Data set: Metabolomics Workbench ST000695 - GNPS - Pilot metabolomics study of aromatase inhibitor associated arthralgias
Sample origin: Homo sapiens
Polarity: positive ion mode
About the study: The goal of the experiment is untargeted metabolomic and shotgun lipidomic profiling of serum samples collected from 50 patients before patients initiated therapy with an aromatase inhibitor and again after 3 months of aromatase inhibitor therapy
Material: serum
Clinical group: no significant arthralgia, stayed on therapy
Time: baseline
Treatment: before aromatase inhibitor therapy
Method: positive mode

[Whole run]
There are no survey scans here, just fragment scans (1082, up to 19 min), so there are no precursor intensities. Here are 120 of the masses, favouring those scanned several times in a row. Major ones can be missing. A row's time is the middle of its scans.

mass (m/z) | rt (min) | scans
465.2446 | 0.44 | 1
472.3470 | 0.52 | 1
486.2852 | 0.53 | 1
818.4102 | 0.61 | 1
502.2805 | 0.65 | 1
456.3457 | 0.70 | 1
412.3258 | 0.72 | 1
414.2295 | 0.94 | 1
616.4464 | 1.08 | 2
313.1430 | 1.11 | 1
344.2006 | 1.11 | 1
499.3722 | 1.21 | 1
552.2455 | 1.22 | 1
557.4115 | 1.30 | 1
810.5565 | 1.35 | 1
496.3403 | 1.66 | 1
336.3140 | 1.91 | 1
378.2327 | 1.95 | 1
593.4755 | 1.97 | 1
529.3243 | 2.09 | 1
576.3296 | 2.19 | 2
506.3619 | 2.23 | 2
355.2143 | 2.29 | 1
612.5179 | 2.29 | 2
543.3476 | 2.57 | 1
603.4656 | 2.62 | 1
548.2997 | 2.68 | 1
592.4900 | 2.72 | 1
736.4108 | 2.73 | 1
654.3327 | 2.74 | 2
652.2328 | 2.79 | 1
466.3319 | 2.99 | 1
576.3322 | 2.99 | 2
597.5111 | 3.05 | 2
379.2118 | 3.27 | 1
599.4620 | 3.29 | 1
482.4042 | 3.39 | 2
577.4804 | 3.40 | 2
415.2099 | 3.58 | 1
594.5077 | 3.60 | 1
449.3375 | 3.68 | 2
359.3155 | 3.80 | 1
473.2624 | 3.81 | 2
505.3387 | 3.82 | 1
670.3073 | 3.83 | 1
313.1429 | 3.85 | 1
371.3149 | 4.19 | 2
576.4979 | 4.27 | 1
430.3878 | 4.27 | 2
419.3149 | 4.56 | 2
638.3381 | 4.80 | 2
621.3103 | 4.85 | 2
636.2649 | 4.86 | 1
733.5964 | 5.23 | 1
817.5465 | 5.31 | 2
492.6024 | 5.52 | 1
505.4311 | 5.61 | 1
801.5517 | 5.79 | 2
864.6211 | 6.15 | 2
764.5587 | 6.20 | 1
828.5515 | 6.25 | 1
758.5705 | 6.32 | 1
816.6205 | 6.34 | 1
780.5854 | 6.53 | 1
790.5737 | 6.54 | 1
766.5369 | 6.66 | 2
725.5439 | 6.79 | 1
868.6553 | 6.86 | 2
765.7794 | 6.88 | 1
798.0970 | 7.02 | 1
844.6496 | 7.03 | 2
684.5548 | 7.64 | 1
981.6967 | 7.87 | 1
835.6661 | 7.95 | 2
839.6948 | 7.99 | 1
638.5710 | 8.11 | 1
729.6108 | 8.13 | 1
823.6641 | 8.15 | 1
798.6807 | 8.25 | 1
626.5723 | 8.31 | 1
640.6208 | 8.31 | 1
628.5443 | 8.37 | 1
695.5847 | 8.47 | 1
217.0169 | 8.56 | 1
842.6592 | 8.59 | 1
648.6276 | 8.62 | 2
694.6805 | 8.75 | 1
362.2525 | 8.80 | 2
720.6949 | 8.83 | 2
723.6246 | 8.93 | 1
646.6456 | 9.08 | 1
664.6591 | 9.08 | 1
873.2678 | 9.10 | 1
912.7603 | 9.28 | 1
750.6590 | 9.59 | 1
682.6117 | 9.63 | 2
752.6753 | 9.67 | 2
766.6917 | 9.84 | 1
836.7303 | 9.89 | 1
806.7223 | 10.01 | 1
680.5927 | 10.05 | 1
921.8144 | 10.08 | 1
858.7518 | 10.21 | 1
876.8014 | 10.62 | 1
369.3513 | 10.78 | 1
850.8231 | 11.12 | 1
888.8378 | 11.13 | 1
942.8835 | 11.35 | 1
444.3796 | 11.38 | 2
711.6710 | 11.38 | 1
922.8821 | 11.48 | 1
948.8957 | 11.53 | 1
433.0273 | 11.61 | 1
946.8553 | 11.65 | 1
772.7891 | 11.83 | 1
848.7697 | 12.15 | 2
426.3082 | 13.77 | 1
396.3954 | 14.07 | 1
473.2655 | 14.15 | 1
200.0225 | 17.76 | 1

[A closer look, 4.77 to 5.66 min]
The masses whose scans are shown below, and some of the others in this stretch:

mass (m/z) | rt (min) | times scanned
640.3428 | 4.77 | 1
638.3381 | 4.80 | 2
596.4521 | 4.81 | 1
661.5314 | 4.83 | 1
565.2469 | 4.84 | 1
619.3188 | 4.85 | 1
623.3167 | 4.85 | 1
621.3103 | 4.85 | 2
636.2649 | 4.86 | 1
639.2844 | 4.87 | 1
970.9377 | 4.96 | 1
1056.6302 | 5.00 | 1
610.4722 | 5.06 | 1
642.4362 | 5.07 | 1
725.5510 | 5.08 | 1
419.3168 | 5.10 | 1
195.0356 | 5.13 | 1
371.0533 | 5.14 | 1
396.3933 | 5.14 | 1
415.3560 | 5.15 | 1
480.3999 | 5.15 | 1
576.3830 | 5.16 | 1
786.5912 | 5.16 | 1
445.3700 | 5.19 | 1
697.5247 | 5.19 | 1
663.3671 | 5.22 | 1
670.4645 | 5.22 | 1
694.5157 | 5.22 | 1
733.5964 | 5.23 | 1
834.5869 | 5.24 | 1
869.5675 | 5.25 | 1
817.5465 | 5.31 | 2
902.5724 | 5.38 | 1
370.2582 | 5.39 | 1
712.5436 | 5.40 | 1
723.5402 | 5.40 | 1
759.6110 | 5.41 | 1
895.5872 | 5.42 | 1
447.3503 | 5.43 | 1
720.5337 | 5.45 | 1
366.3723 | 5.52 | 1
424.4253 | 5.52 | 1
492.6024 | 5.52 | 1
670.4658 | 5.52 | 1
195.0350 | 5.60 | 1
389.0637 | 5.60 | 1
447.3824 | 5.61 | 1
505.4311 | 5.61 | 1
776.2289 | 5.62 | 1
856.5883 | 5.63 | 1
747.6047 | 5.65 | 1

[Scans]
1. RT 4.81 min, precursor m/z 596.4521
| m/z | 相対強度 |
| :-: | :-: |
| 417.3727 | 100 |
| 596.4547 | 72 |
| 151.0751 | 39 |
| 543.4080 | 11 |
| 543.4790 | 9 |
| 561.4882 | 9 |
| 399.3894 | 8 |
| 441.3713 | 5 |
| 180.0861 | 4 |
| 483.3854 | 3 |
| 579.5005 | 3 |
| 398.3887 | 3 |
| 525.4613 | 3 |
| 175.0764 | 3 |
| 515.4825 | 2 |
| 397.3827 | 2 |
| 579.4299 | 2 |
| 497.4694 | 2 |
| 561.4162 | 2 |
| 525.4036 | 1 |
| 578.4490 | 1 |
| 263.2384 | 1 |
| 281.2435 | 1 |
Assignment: Ion C34H62NO7+, likely [M+NH4]+ of C34H58O7; structure open. Likely class: Prenol lipids.
Structure candidates for C34H58O7 [M+NH4]+, most likely first:
  Cc1c(OC2OC(CO)C(O)C(O)C2O)cc2c(c1C)OC(C)(CCCC(C)CCCC(C)CCCC(C)C)CC2 (in silico): 0.08
  Cc1c(C)c2c(c(C3OC(CO)C(O)C(O)C3O)c1O)CCC(C)(CCCC(C)CCCC(C)CCCC(C)C)O2: 0.05
  none of these: 0.87
Peak assignments:
  m/z 151.0751 C9H11O2+
  m/z 417.3727 C28H49O2+ (C6H13NO5 lost)
  m/z 543.4080 C34H55O5+ (2 H2O + NH3 lost)
  m/z 596.4547 C34H62NO7+ precursor

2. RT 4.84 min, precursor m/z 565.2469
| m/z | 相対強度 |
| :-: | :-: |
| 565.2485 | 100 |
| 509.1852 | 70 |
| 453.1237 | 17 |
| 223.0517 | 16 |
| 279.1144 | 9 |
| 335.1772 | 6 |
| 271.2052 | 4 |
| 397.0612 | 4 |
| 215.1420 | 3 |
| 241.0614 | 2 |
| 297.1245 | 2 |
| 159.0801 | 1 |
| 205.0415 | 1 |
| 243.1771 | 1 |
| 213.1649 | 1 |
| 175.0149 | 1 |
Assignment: Tentative composition C29H43O7P2+.
Peak assignments:
  m/z 223.0517 C11H12O3P+
  m/z 271.2052 C19H27O+
  m/z 279.1144 C15H20O3P+
  m/z 397.0612 C17H19O7P2+ (C12H24 lost)
  m/z 453.1237 C21H27O7P2+ (C8H16 lost)
  m/z 509.1852 C25H35O7P2+ (C4H8 lost)
  m/z 565.2485 C29H43O7P2+ precursor

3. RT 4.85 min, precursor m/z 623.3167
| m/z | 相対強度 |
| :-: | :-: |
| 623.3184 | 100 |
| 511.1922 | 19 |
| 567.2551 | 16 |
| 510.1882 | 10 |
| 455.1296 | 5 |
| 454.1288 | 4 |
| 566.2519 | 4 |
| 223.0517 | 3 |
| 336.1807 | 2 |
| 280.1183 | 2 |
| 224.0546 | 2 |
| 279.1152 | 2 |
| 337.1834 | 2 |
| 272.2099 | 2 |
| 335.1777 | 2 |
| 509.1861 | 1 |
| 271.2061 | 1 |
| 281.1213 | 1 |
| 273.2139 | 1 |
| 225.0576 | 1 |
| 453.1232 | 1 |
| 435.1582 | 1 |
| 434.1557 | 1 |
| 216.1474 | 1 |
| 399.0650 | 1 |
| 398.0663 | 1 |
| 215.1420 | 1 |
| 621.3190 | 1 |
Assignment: Tentative composition C33H51O7P2+. The selected precursor is its M+2 isotope peak.

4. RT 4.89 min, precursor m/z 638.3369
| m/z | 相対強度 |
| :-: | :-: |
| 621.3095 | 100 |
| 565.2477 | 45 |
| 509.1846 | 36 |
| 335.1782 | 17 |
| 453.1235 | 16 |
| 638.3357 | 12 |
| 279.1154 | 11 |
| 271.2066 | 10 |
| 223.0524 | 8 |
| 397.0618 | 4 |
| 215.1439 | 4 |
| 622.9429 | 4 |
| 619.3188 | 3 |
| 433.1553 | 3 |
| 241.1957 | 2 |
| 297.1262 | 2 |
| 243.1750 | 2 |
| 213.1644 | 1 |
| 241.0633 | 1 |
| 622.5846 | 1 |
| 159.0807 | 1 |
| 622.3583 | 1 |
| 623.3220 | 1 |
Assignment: Tentative composition C33H54NO7P2+.
Structure candidates for C33H50O7P2 [M+NH4]+, most likely first:
  CC(C)(C)c1ccc(OP2OCC3(CO2)COP(=O)(Oc2ccc(C(C)(C)C)cc2C(C)(C)C)OC3)c(C(C)(C)C)c1: 0.39
  none of these: 0.61
Peak assignments:
  m/z 223.0524 C11H12O3P+
  m/z 271.2066 C19H27O+
  m/z 279.1154 C15H20O3P+
  m/z 453.1235 C21H27O7P2+ (C12H27N lost)
  m/z 509.1846 C25H35O7P2+ (C8H19N lost)
  m/z 565.2477 C29H43O7P2+ (C4H11N lost)
  m/z 621.3095 C33H51O7P2+ (NH3 lost)
  m/z 638.3357 C33H54NO7P2+ precursor

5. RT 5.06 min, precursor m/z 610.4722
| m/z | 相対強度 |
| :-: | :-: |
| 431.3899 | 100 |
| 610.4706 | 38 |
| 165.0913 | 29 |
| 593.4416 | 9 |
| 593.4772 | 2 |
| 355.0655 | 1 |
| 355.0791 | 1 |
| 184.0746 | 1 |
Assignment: Tentatively Cc1c(C)c2c(c(C)c1OC1OC(CO)C(O)C(O)C1O)CCC(C)(CCCC(C)CCCC(C)CCCC(C)C)O2 or a related isomer (C35H60O7, [M+NH4]+). Likely class: Prenol lipids.
Peak assignments:
  m/z 165.0913 C10H13O2+
  m/z 431.3899 C29H51O2+ (C6H13NO5 lost)
  m/z 593.4416 C35H61O7+ (NH3 lost)
  m/z 610.4706 C35H64NO7+ precursor

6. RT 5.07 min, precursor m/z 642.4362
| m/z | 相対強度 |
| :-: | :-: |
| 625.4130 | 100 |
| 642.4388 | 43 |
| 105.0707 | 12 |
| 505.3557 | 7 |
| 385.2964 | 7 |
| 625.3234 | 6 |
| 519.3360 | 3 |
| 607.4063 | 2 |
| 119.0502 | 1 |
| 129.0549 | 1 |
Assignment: Tentative composition C38H60NO7+.
Structure candidates for C38H56O7 [M+NH4]+, most likely first:
  CCCCCCCCCCCCCCCC(=O)OCC(O)C1OC(c2ccc(C)cc2)OC2COC(c3ccc(C)cc3)OC21 (in silico): 0.10
  none of these: 0.90
Peak assignments:
  m/z 105.0707 C8H9+
  m/z 385.2964 C22H41O5+
  m/z 625.4130 C38H57O7+ (NH3 lost)
  m/z 642.4388 C38H60NO7+ precursor

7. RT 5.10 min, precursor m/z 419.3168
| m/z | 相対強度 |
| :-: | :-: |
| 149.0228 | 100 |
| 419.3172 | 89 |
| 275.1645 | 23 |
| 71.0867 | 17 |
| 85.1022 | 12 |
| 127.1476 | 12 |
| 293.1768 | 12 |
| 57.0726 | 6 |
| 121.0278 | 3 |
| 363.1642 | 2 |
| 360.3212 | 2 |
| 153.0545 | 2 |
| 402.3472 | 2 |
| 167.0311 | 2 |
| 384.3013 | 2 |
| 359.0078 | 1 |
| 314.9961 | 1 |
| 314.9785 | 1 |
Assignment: Likely Diisononyl phthalate, CC(C)CCCCCCOC(=O)c1ccccc1C(=O)OCCCCCCC(C)C or a close isomer (C26H42O4, [M+H]+). Likely class: Benzene and substituted derivatives.
Peak assignments:
  m/z 85.1022 C6H13+
  m/z 127.1476 C9H19+
  m/z 149.0228 C8H5O3+
  m/z 275.1645 C17H23O3+ (C9H20O lost)
  m/z 293.1768 C17H25O4+ (C9H18 lost)
  m/z 419.3172 C26H43O4+ precursor

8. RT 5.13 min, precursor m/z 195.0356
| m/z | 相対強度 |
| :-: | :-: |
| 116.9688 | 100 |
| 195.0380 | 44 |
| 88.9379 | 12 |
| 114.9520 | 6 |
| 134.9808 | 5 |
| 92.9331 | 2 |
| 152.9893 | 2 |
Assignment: Likely inorganic or metal-containing ion.

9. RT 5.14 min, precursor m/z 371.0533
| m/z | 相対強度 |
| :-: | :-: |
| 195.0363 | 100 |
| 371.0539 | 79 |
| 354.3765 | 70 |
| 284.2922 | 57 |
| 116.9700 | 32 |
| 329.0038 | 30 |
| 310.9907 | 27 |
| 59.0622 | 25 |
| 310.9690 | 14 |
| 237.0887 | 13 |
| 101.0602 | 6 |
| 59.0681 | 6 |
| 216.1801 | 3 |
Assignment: Likely metal adduct ion. This scan alone may not settle the call.

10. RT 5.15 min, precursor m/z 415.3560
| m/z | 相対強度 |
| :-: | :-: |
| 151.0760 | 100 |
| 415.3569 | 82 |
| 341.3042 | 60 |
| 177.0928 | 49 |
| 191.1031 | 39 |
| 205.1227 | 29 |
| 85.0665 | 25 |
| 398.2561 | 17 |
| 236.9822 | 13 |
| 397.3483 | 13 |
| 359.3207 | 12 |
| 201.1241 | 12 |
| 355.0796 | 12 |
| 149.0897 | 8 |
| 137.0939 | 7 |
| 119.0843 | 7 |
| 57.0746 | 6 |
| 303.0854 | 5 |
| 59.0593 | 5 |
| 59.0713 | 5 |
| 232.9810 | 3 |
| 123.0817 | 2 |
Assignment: Ion formula C28H47O2+; adduct and structure open. This scan alone may not settle the call.

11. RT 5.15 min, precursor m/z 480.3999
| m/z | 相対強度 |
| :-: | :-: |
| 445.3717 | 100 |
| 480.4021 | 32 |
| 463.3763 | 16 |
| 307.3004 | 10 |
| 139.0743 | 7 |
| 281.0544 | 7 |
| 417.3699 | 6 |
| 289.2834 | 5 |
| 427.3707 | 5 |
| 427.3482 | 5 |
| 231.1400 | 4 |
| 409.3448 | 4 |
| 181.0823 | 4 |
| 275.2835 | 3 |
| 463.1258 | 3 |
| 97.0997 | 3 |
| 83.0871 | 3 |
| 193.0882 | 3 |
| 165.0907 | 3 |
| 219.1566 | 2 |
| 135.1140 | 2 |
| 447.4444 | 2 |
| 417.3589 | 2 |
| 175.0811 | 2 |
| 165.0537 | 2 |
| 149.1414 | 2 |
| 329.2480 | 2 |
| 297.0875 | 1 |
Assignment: Tentative composition C27H55NNaO4+. Another ion of the same compound would help confirm this. Much of the strong signal is not assigned to this ion.

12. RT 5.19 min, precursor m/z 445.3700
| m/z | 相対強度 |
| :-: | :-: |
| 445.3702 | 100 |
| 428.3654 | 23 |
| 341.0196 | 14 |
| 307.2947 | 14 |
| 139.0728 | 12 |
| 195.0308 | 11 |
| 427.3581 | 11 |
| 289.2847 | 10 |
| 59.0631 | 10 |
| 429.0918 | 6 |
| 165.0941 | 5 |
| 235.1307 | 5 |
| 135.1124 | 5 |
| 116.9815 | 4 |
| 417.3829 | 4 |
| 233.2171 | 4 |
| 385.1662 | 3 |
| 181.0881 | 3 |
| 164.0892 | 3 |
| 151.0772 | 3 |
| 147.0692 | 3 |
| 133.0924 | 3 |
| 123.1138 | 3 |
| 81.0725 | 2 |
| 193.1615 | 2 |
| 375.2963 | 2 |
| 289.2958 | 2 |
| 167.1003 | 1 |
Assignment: Ion formula C29H49O3+; adduct and structure open. This scan alone may not settle the call.

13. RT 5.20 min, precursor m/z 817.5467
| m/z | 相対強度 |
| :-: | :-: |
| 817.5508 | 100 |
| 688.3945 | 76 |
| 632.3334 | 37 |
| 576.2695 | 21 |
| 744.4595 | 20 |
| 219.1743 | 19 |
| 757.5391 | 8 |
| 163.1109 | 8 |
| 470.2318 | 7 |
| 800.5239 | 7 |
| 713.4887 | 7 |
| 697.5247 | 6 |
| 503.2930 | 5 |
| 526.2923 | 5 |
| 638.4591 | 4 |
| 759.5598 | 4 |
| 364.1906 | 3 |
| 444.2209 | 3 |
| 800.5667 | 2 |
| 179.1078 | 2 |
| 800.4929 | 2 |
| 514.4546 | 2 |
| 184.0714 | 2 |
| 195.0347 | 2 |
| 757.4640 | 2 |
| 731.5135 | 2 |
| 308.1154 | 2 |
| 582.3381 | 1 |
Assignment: Tentative composition C48H73N4O7+. This scan alone may not settle the call.
Peak assignments:
  m/z 163.1109 C9H13N3+•
  m/z 219.1743 C15H23O+
  m/z 364.1906 C23H26NO3+
  m/z 503.2930 C31H39N2O4+
  m/z 526.2923 C29H40N3O6+
  m/z 576.2695 C32H38N3O7+
  m/z 632.3334 C36H46N3O7+ (C12H27N lost)
  m/z 638.4591 C43H60NO3+ (C5H13N3O4 lost)
  m/z 688.3945 C40H54N3O7+ (C8H19N lost)
  m/z 744.4595 C44H62N3O7+ (C4H11N lost)
  m/z 757.5391 C47H71N3O5+•
  m/z 800.5239 C48H70N3O7+ (NH3 lost)
  m/z 817.5508 C48H73N4O7+ precursor

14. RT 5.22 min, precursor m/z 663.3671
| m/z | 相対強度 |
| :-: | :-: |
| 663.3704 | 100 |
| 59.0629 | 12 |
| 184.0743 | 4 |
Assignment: Tentative composition C35H57N2O6P2+. Another ion of the same compound would help confirm this.

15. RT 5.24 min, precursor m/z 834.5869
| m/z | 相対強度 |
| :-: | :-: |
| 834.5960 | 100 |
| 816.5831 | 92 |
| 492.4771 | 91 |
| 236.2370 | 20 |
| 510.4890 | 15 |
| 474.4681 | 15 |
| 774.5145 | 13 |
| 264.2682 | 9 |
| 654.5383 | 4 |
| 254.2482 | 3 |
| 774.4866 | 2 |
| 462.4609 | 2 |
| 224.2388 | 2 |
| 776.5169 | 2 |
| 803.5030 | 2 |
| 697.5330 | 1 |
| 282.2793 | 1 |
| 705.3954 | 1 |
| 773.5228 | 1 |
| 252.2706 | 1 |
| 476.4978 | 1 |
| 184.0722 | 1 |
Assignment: A weak lead: Hex2Cer 32:1;O2, C44H83NO13, [M+H]+.
Peak assignments:
  m/z 236.2370 C16H30N+
  m/z 264.2682 C18H34N+
  m/z 474.4681 C32H60NO+
  m/z 492.4771 C32H62NO2+
  m/z 510.4890 C32H64NO3+
  m/z 774.5145 C41H74O13+•
  m/z 816.5831 C44H82NO12+ (H2O lost)
  m/z 834.5960 C44H84NO13+ precursor

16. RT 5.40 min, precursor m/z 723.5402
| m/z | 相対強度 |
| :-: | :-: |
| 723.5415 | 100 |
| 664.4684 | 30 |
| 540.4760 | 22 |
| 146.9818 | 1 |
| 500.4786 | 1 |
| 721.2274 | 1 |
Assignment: A weak lead: SM 34:2;O2, C39H77N2O6P, [M+Na]+.
Peak assignments:
  m/z 664.4684 C36H68NNaO6P+ (C3H9N lost)
  m/z 723.5415 C39H77N2NaO6P+ precursor

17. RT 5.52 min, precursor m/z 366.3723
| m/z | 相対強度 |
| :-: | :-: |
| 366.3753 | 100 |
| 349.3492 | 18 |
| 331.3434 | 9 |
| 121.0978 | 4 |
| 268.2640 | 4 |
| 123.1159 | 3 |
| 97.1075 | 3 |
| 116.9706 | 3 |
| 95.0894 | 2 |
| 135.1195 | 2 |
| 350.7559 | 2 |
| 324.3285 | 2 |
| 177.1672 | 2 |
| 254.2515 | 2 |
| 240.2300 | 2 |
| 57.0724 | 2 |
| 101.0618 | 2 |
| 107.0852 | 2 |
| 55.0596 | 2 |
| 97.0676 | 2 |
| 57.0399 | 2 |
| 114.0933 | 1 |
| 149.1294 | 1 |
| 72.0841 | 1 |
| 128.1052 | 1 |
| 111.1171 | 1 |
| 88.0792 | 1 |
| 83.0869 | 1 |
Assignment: Tentative composition C24H48NO+.

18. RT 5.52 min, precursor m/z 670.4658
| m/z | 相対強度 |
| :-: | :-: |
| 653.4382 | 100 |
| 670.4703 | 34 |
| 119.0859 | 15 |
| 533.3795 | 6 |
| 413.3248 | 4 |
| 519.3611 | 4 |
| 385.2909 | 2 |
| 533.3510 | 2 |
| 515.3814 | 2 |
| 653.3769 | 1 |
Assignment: Ion C40H64NO7+, likely [M+NH4]+ of C40H60O7; structure open.
Peak assignments:
  m/z 119.0859 C9H11+
  m/z 413.3248 C24H45O5+
  m/z 653.4382 C40H61O7+ (NH3 lost)
  m/z 670.4703 C40H64NO7+ precursor

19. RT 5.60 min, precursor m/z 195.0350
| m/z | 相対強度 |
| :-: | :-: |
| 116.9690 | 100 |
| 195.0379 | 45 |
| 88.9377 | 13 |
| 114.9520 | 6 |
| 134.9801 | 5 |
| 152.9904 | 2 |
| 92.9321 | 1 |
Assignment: Likely inorganic or metal-containing ion.

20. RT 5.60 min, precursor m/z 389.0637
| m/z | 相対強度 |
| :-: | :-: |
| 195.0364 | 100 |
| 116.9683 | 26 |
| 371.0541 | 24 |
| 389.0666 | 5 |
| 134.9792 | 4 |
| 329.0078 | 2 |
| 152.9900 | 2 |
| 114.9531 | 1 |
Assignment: Possibly a dimer of the ion at 195.0364. Losses from the precursor: H2O to 371.0541.

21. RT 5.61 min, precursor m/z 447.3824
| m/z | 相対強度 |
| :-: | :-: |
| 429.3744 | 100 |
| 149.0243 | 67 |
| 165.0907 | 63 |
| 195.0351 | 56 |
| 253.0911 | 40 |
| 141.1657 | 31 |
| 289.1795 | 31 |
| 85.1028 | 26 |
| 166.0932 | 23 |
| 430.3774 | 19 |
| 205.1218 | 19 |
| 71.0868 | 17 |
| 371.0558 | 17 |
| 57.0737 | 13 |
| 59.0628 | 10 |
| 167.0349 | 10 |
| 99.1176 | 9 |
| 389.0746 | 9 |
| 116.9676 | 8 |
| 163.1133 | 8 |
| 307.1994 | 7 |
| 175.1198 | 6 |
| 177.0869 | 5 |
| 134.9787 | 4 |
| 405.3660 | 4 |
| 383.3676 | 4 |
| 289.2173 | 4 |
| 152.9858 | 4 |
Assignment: Tentatively Tocopherylquinone, CC1=C(C)C(=O)C(CCC(C)(O)CCCC(C)CCCC(C)CCCC(C)C)=C(C)C1=O or a related isomer (C29H50O3, [M+H]+).

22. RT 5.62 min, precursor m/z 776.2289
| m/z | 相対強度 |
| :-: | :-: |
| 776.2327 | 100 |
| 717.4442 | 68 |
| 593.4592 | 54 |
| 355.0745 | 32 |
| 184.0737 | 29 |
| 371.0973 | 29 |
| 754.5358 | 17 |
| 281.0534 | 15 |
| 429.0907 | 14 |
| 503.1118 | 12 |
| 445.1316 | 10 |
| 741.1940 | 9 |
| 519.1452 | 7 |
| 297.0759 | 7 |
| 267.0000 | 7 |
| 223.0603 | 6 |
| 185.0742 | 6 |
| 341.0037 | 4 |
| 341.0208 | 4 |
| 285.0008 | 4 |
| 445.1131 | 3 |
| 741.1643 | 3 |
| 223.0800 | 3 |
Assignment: Likely siloxane background ion. This scan alone may not settle the call.

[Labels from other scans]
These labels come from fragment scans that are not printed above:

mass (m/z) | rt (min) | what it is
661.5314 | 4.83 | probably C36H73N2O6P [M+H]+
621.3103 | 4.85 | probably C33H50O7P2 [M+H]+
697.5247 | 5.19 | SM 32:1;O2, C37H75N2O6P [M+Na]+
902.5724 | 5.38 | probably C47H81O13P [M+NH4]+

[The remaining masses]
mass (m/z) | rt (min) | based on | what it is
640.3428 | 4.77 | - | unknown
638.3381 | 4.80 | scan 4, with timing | probably [M+NH4]+ of the molecule that gives 621.3103 (C33H50O7P2)
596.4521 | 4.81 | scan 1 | probably C34H58O7 [M+NH4]+
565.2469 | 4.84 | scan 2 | tentatively C29H43O7P2+
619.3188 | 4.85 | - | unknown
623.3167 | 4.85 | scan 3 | perhaps an isotope peak of C33H51O7P2+
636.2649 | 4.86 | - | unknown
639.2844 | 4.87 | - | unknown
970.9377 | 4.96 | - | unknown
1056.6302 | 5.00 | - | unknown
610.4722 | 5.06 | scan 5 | tentatively Cc1c(C)c2c(c(C)c1OC1OC(CO)C(O)C(O)C1O)CCC(C)(CCCC(C)CCCC(C)CCCC(C)C)O2 or an isomer, C35H60O7 [M+NH4]+
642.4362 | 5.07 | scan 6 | tentatively C38H60NO7+
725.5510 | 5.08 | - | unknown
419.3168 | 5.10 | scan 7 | likely Diisononyl phthalate or an isomer, C26H42O4 [M+H]+, usually a lab contaminant
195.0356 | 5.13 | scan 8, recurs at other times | probably an inorganic or metal-containing ion (perhaps background, or a peak's tail)
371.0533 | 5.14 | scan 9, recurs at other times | probably a metal adduct ion (perhaps background, or a peak's tail)
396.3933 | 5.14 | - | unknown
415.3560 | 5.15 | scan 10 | probably C28H47O2+
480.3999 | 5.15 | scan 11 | tentatively C27H55NNaO4+ (the spectrum may be mixed)
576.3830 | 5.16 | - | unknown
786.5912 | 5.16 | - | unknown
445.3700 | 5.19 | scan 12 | probably C29H49O3+
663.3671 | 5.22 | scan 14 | tentatively C35H57N2O6P2+
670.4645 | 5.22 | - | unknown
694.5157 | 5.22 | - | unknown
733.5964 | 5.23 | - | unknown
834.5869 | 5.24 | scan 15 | tentatively Hex2Cer 32:1;O2, C44H83NO13 [M+H]+
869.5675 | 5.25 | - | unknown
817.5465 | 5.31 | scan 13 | tentatively C48H73N4O7+
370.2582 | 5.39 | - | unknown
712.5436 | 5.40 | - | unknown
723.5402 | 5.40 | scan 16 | tentatively SM 34:2;O2, C39H77N2O6P [M+Na]+
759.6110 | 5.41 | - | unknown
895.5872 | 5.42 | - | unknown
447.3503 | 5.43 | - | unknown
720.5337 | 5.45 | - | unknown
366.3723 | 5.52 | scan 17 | tentatively C24H48NO+
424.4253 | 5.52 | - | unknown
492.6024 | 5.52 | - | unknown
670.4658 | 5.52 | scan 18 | probably C40H60O7 [M+NH4]+
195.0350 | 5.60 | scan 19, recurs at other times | probably an inorganic or metal-containing ion (perhaps background, or a peak's tail)
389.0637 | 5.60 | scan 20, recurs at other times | unknown (perhaps background, or a peak's tail)
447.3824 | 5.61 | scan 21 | tentatively Tocopherylquinone or an isomer, C29H50O3 [M+H]+
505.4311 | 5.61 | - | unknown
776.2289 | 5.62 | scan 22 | probably a siloxane background ion
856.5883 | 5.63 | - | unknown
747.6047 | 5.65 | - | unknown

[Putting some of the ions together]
- At 4.85 min, 2 masses probably come from one molecule, C33H50O7P2: 621.3103 [M+H]+ and 638.3381 [M+NH4]+.